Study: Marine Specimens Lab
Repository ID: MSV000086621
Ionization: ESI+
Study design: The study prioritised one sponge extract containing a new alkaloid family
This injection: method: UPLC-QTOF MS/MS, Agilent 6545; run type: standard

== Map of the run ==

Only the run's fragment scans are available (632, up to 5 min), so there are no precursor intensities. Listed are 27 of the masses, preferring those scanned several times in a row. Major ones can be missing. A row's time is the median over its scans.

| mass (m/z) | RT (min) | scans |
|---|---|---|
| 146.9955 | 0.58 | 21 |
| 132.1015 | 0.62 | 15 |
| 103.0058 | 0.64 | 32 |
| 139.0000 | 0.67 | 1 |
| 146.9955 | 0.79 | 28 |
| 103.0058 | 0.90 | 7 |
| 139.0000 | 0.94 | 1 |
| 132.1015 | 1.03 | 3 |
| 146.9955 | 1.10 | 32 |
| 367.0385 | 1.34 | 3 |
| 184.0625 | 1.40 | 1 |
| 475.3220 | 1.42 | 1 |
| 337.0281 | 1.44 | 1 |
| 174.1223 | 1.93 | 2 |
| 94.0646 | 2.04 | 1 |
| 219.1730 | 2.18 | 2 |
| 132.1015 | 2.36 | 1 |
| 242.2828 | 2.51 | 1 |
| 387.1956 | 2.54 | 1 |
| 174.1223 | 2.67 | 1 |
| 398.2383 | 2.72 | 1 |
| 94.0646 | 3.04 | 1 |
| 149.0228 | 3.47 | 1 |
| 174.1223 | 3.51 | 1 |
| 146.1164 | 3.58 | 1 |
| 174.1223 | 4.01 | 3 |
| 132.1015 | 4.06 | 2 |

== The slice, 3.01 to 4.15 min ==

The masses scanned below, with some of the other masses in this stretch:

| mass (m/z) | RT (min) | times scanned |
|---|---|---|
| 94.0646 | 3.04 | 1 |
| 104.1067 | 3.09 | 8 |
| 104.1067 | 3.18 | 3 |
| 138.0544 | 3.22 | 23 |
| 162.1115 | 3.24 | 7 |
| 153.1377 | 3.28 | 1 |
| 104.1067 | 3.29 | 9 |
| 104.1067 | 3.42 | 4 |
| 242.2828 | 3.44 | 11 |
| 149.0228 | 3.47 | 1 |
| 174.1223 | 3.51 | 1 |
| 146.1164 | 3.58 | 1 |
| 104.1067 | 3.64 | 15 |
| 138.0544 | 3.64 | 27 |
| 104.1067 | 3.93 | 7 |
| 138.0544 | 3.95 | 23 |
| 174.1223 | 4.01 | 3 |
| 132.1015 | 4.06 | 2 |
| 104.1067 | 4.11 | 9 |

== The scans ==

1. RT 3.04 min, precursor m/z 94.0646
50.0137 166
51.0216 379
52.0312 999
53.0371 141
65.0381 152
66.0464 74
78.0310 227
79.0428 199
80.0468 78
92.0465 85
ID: Composition C6H8N+; not identified further. Likely class: Pyridines and derivatives. Possibly formed in the source.
Fragment ions:
- 51.0216 C4H3+ (loss of C2H5N)
- 65.0381 C5H5+ (loss of CH3N)

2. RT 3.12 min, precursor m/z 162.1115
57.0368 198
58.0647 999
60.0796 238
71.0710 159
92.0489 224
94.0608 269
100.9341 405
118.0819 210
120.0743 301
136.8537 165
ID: Tentative composition C7H16NO3+. Much of the strong signal is not assigned to this ion.

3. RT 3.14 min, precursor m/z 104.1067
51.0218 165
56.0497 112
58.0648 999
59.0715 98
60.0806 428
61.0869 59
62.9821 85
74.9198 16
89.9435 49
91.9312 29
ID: Likely Choline, C[N+](C)(C)CCO (C5H14NO, [M]+). Likely class: Organonitrogen compounds.
Chance of each structure for C5H14NO [M]+:
- 0.90 Choline, C[N+](C)(C)CCO
- 0.10 none of these
Fragment ions:
- 56.0497 C3H6N+
- 58.0648 C3H8N+ dimethyliminium
- 60.0806 C3H10N+ protonated trimethylamine

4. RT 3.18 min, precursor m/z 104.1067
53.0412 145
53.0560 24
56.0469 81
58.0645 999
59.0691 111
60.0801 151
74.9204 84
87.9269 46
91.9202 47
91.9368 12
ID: Likely Choline, C[N+](C)(C)CCO (C5H14NO, [M]+). Likely class: Organonitrogen compounds. A better scan would help confirm this.
Chance of each structure for C5H14NO [M]+:
- 0.86 Choline, C[N+](C)(C)CCO
- 0.14 none of these
Fragment ions:
- 58.0645 C3H8N+ dimethyliminium
- 60.0801 C3H10N+ protonated trimethylamine

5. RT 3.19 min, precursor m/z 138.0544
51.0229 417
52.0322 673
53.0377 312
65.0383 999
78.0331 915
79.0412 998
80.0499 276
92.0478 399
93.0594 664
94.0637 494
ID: Composition C7H8NO2+; not identified further. Likely class: Pyridines and derivatives.
Fragment ions:
- 51.0229 C4H3+ (loss of C3H5NO2)
- 65.0383 C5H5+ (loss of C2H3NO2)
- 78.0331 C5H4N+ (loss of C2H4O2)
- 80.0499 C5H6N+ (loss of C2H2O2)
- 94.0637 C6H8N+ (loss of CO2)

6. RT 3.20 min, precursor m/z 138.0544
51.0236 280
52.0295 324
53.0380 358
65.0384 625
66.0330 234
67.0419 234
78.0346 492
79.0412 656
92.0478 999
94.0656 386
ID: Composition C7H8NO2+; not identified further. Likely class: Pyridines and derivatives.
Fragment ions:
- 51.0236 C4H3+ (loss of C3H5NO2)
- 53.0380 C4H5+ (loss of C3H3NO2)
- 65.0384 C5H5+ (loss of C2H3NO2)
- 66.0330 C4H4N+ (loss of C3H4O2)
- 78.0346 C5H4N+ (loss of C2H4O2)
- 94.0656 C6H8N+ (loss of CO2)

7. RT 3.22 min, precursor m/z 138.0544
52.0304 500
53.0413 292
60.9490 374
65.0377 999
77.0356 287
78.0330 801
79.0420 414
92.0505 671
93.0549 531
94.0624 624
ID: Composition C7H8NO2+; not identified further. Likely class: Pyridines and derivatives. A better scan would help confirm this.
Fragment ions:
- 65.0377 C5H5+ (loss of C2H3NO2)
- 78.0330 C5H4N+ (loss of C2H4O2)
- 92.0505 C6H6N+ (loss of CH2O2)

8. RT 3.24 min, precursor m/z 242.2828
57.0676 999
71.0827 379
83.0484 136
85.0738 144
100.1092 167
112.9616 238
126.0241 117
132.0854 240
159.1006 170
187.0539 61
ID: Tentative composition C16H36N+. Much of the strong signal is not assigned to this ion.

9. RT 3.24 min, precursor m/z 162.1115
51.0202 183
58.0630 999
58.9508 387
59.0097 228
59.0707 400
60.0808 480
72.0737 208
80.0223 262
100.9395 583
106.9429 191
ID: Composition C7H16NO3+; not identified further. Much of the strong signal is not assigned to this ion.

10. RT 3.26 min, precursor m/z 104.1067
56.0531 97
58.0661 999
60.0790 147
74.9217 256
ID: Composition C5H14NO+; not identified further. Likely class: Organonitrogen compounds. A better scan would help confirm this.
Fragment ions:
- 58.0661 C3H8N+ (loss of C2H6O)

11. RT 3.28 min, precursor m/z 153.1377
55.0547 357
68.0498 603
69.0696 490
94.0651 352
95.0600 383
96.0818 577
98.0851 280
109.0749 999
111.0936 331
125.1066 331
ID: Composition C9H17N2+; not identified further. Likely class: Azepanes.
Fragment ions:
- 55.0547 C4H7+ (loss of C5H10N2)
- 68.0498 C4H6N+ (loss of C5H11N)
- 69.0696 C5H9+ (loss of C4H8N2)
- 94.0651 C6H8N+ (loss of C3H9N)
- 95.0600 C5H7N2+ (loss of C4H10)
- 96.0818 C6H10N+ (loss of C3H7N)
- 109.0749 C6H9N2+ (loss of C3H8)
- 125.1066 C7H13N2+ (loss of C2H4)

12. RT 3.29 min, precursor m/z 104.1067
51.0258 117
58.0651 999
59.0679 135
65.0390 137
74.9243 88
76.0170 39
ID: Composition C5H14NO+; not identified further. Likely class: Organonitrogen compounds. A better scan would help confirm this.
Fragment ions:
- 58.0651 C3H8N+ (loss of C2H6O)

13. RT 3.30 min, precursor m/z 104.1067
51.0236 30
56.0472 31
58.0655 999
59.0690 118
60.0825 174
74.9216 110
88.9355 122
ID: Composition C5H14NO+; not identified further. Likely class: Organonitrogen compounds. A better scan would help confirm this.
Fragment ions:
- 58.0655 C3H8N+ (loss of C2H6O)

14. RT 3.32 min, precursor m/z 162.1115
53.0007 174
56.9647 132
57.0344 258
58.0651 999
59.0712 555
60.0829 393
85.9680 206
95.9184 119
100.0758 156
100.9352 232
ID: Composition C7H16NO3+; not identified further. Much of the strong signal is not assigned to this ion.

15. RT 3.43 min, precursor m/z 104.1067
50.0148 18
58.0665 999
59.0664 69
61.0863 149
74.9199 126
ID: Tentative composition C5H14NO+.
Fragment ions:
- 58.0665 C3H8N+ (loss of C2H6O)

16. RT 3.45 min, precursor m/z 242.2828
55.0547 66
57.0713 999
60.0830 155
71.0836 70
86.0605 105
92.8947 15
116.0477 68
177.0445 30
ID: Composition C16H36N+; not identified further. Likely class: Organonitrogen compounds. A better scan would help confirm this.
Fragment ions:
- 55.0547 C4H7+
- 57.0713 C4H9+ (loss of C12H27N)

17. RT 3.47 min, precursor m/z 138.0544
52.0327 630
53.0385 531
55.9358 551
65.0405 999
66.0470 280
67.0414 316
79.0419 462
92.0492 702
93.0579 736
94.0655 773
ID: Composition C7H8NO2+; not identified further. Likely class: Pyridines and derivatives.
Fragment ions:
- 53.0385 C4H5+ (loss of C3H3NO2)
- 92.0492 C6H6N+ (loss of CH2O2)
- 94.0655 C6H8N+ (loss of CO2)

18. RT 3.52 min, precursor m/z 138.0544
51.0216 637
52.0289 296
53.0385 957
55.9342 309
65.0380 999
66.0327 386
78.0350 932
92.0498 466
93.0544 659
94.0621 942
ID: Composition C7H8NO2+; not identified further. Likely class: Pyridines and derivatives. A better scan would help confirm this.
Fragment ions:
- 51.0216 C4H3+ (loss of C3H5NO2)
- 53.0385 C4H5+ (loss of C3H3NO2)
- 65.0380 C5H5+ (loss of C2H3NO2)
- 66.0327 C4H4N+ (loss of C3H4O2)
- 78.0350 C5H4N+ (loss of C2H4O2)
- 92.0498 C6H6N+ (loss of CH2O2)

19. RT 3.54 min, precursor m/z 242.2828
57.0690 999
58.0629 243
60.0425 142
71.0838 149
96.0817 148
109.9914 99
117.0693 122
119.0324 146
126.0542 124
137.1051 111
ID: Composition C16H36N+; not identified further.

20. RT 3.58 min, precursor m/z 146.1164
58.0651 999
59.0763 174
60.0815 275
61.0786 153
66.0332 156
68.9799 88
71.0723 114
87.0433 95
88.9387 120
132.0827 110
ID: Composition C7H16NO2+; not identified further.
Fragment ions:
- 58.0651 C3H8N+ (loss of C4H8O2)
- 60.0815 C3H10N+ (loss of C4H6O2)
- 66.0332 C4H4N+
- 87.0433 C4H7O2+ (loss of C3H9N)

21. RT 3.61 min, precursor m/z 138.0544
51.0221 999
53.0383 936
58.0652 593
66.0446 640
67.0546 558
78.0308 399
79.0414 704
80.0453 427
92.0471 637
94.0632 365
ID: Composition C7H8NO2+; not identified further. A better scan would help confirm this.

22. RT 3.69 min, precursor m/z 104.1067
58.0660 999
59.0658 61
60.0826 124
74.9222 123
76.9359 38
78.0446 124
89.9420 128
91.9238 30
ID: Composition C5H14NO+; not identified further. Likely class: Organonitrogen compounds. A better scan would help confirm this.
Fragment ions:
- 58.0660 C3H8N+ (loss of C2H6O)

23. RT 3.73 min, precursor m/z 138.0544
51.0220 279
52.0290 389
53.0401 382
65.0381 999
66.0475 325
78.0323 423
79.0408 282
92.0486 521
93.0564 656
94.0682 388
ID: [M]+ of C7H8NO2; a weak lead is Trigonelline, C[n+]1cccc(C(=O)[O-])c1 or something close to it. Likely class: Pyridines and derivatives. A better scan would help confirm this.
Chance of each structure:
- 0.43 Trigonelline, C[n+]1cccc(C(=O)[O-])c1 as [M]+
- 0.19 Homarine, C[n+]1ccccc1C(=O)[O-] as [M+H]+
- 0.38 none of these
Fragment ions:
- 51.0220 C4H3+ (loss of C3H5NO2)
- 65.0381 C5H5+ (loss of C2H3NO2)
- 78.0323 C5H4N+ (loss of C2H4O2)
- 92.0486 C6H6N+ (loss of CH2O2)

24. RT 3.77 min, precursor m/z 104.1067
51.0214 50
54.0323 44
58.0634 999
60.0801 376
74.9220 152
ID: Composition C5H14NO+; not identified further. Much of the strong signal is not assigned to this ion.

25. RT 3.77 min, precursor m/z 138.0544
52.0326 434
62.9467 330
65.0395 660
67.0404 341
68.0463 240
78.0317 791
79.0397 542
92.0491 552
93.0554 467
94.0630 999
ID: Composition C7H8NO2+; not identified further. A better scan would help confirm this. Much of the strong signal is not assigned to this ion.

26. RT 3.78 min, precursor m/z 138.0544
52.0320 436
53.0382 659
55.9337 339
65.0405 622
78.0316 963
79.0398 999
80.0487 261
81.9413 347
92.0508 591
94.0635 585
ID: Composition C7H8NO2+; not identified further. Much of the strong signal is not assigned to this ion.

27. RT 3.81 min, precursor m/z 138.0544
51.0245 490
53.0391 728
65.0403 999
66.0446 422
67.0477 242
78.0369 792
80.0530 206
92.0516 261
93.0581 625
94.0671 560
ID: Composition C7H8NO2+; not identified further. A better scan would help confirm this. Much of the strong signal is not assigned to this ion.

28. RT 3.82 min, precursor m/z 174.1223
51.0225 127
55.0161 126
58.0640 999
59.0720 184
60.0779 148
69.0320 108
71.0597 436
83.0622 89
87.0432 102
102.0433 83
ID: Tentative composition C7H16N3O2+.
Fragment ions:
- 51.0225 C4H3+
- 58.0640 C3H8N+ (loss of C4H8N2O2)
- 71.0597 C3H7N2+ (loss of C4H9NO2)
- 87.0432 C4H7O2+ (loss of C3H9N3)

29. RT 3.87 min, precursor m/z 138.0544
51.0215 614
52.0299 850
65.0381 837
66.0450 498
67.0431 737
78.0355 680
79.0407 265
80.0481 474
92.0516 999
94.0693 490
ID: Composition C7H8NO2+; not identified further. A better scan would help confirm this.

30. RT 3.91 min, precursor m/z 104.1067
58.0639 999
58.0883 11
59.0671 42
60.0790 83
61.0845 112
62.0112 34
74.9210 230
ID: Composition C5H14NO+; not identified further. Likely class: Organonitrogen compounds. A better scan would help confirm this.
Fragment ions:
- 58.0639 C3H8N+ (loss of C2H6O)

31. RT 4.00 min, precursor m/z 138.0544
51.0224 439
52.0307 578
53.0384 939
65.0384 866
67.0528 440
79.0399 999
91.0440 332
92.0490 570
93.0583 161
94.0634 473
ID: Composition C7H8NO2+; not identified further. Likely class: Pyridines and derivatives.
Fragment ions:
- 51.0224 C4H3+ (loss of C3H5NO2)
- 53.0384 C4H5+ (loss of C3H3NO2)
- 65.0384 C5H5+ (loss of C2H3NO2)
- 67.0528 C5H7+ (loss of C2HNO2)
- 92.0490 C6H6N+ (loss of CH2O2)

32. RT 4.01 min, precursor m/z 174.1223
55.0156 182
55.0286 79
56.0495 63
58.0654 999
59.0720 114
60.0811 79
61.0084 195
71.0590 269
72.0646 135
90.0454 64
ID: Tentative composition C7H16N3O2+.
Fragment ions:
- 55.0286 C2H3N2+ (loss of C5H13NO2)
- 56.0495 C3H6N+ (loss of C4H10N2O2)
- 58.0654 C3H8N+ (loss of C4H8N2O2)
- 60.0811 C3H10N+ (loss of C4H6N2O2)
- 71.0590 C3H7N2+ (loss of C4H9NO2)

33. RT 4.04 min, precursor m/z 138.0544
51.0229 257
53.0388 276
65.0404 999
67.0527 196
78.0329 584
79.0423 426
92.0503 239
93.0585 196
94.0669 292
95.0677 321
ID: Composition C7H8NO2+; not identified further. Likely class: Pyridines and derivatives.
Fragment ions:
- 51.0229 C4H3+ (loss of C3H5NO2)
- 53.0388 C4H5+ (loss of C3H3NO2)
- 67.0527 C5H7+ (loss of C2HNO2)
- 78.0329 C5H4N+ (loss of C2H4O2)
- 92.0503 C6H6N+ (loss of CH2O2)

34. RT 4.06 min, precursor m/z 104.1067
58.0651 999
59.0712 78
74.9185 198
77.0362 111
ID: Composition C5H14NO+; not identified further. Likely class: Organonitrogen compounds. A better scan would help confirm this.
Fragment ions:
- 58.0651 C3H8N+ (loss of C2H6O)

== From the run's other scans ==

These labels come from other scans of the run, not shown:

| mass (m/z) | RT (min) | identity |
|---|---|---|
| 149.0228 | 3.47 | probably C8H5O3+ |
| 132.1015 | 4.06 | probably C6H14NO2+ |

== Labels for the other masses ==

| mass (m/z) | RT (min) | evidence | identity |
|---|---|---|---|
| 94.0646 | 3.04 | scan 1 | C6H8N+ |
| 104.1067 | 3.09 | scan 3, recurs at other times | likely Choline, C5H14NO [M]+ (perhaps background, or a peak's tail) |
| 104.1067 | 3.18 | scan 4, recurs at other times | likely Choline, C5H14NO [M]+ (perhaps background, or a peak's tail) |
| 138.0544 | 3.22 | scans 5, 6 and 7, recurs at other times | C7H8NO2+ (perhaps background, or a peak's tail) |
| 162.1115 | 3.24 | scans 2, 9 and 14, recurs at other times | tentatively C7H16NO3+ (the spectrum may be mixed) (perhaps background, or a peak's tail) |
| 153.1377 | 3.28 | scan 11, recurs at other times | C9H17N2+ (perhaps background, or a peak's tail) |
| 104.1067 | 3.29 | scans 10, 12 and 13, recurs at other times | probably C5H14NO+ (perhaps background, or a peak's tail) |
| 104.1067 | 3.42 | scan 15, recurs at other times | tentatively C5H14NO+ (perhaps background, or a peak's tail) |
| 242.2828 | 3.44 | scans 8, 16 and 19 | tentatively C16H36N+ (the spectrum may be mixed) |
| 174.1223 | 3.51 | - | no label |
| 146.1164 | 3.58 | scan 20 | C7H16NO2+ |
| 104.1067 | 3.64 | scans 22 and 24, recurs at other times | probably C5H14NO+ (perhaps background, or a peak's tail) |
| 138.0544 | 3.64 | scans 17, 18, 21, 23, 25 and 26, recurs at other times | tentatively Trigonelline or an isomer, C7H8NO2 [M]+ (perhaps background, or a peak's tail) |
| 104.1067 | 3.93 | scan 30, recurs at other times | probably C5H14NO+ (perhaps background, or a peak's tail) |
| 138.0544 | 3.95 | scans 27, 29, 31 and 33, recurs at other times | probably C7H8NO2+ (the spectrum may be mixed) (perhaps background, or a peak's tail) |
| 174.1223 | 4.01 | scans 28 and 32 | tentatively C7H16N3O2+ |
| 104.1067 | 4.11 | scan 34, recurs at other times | probably C5H14NO+ (perhaps background, or a peak's tail) |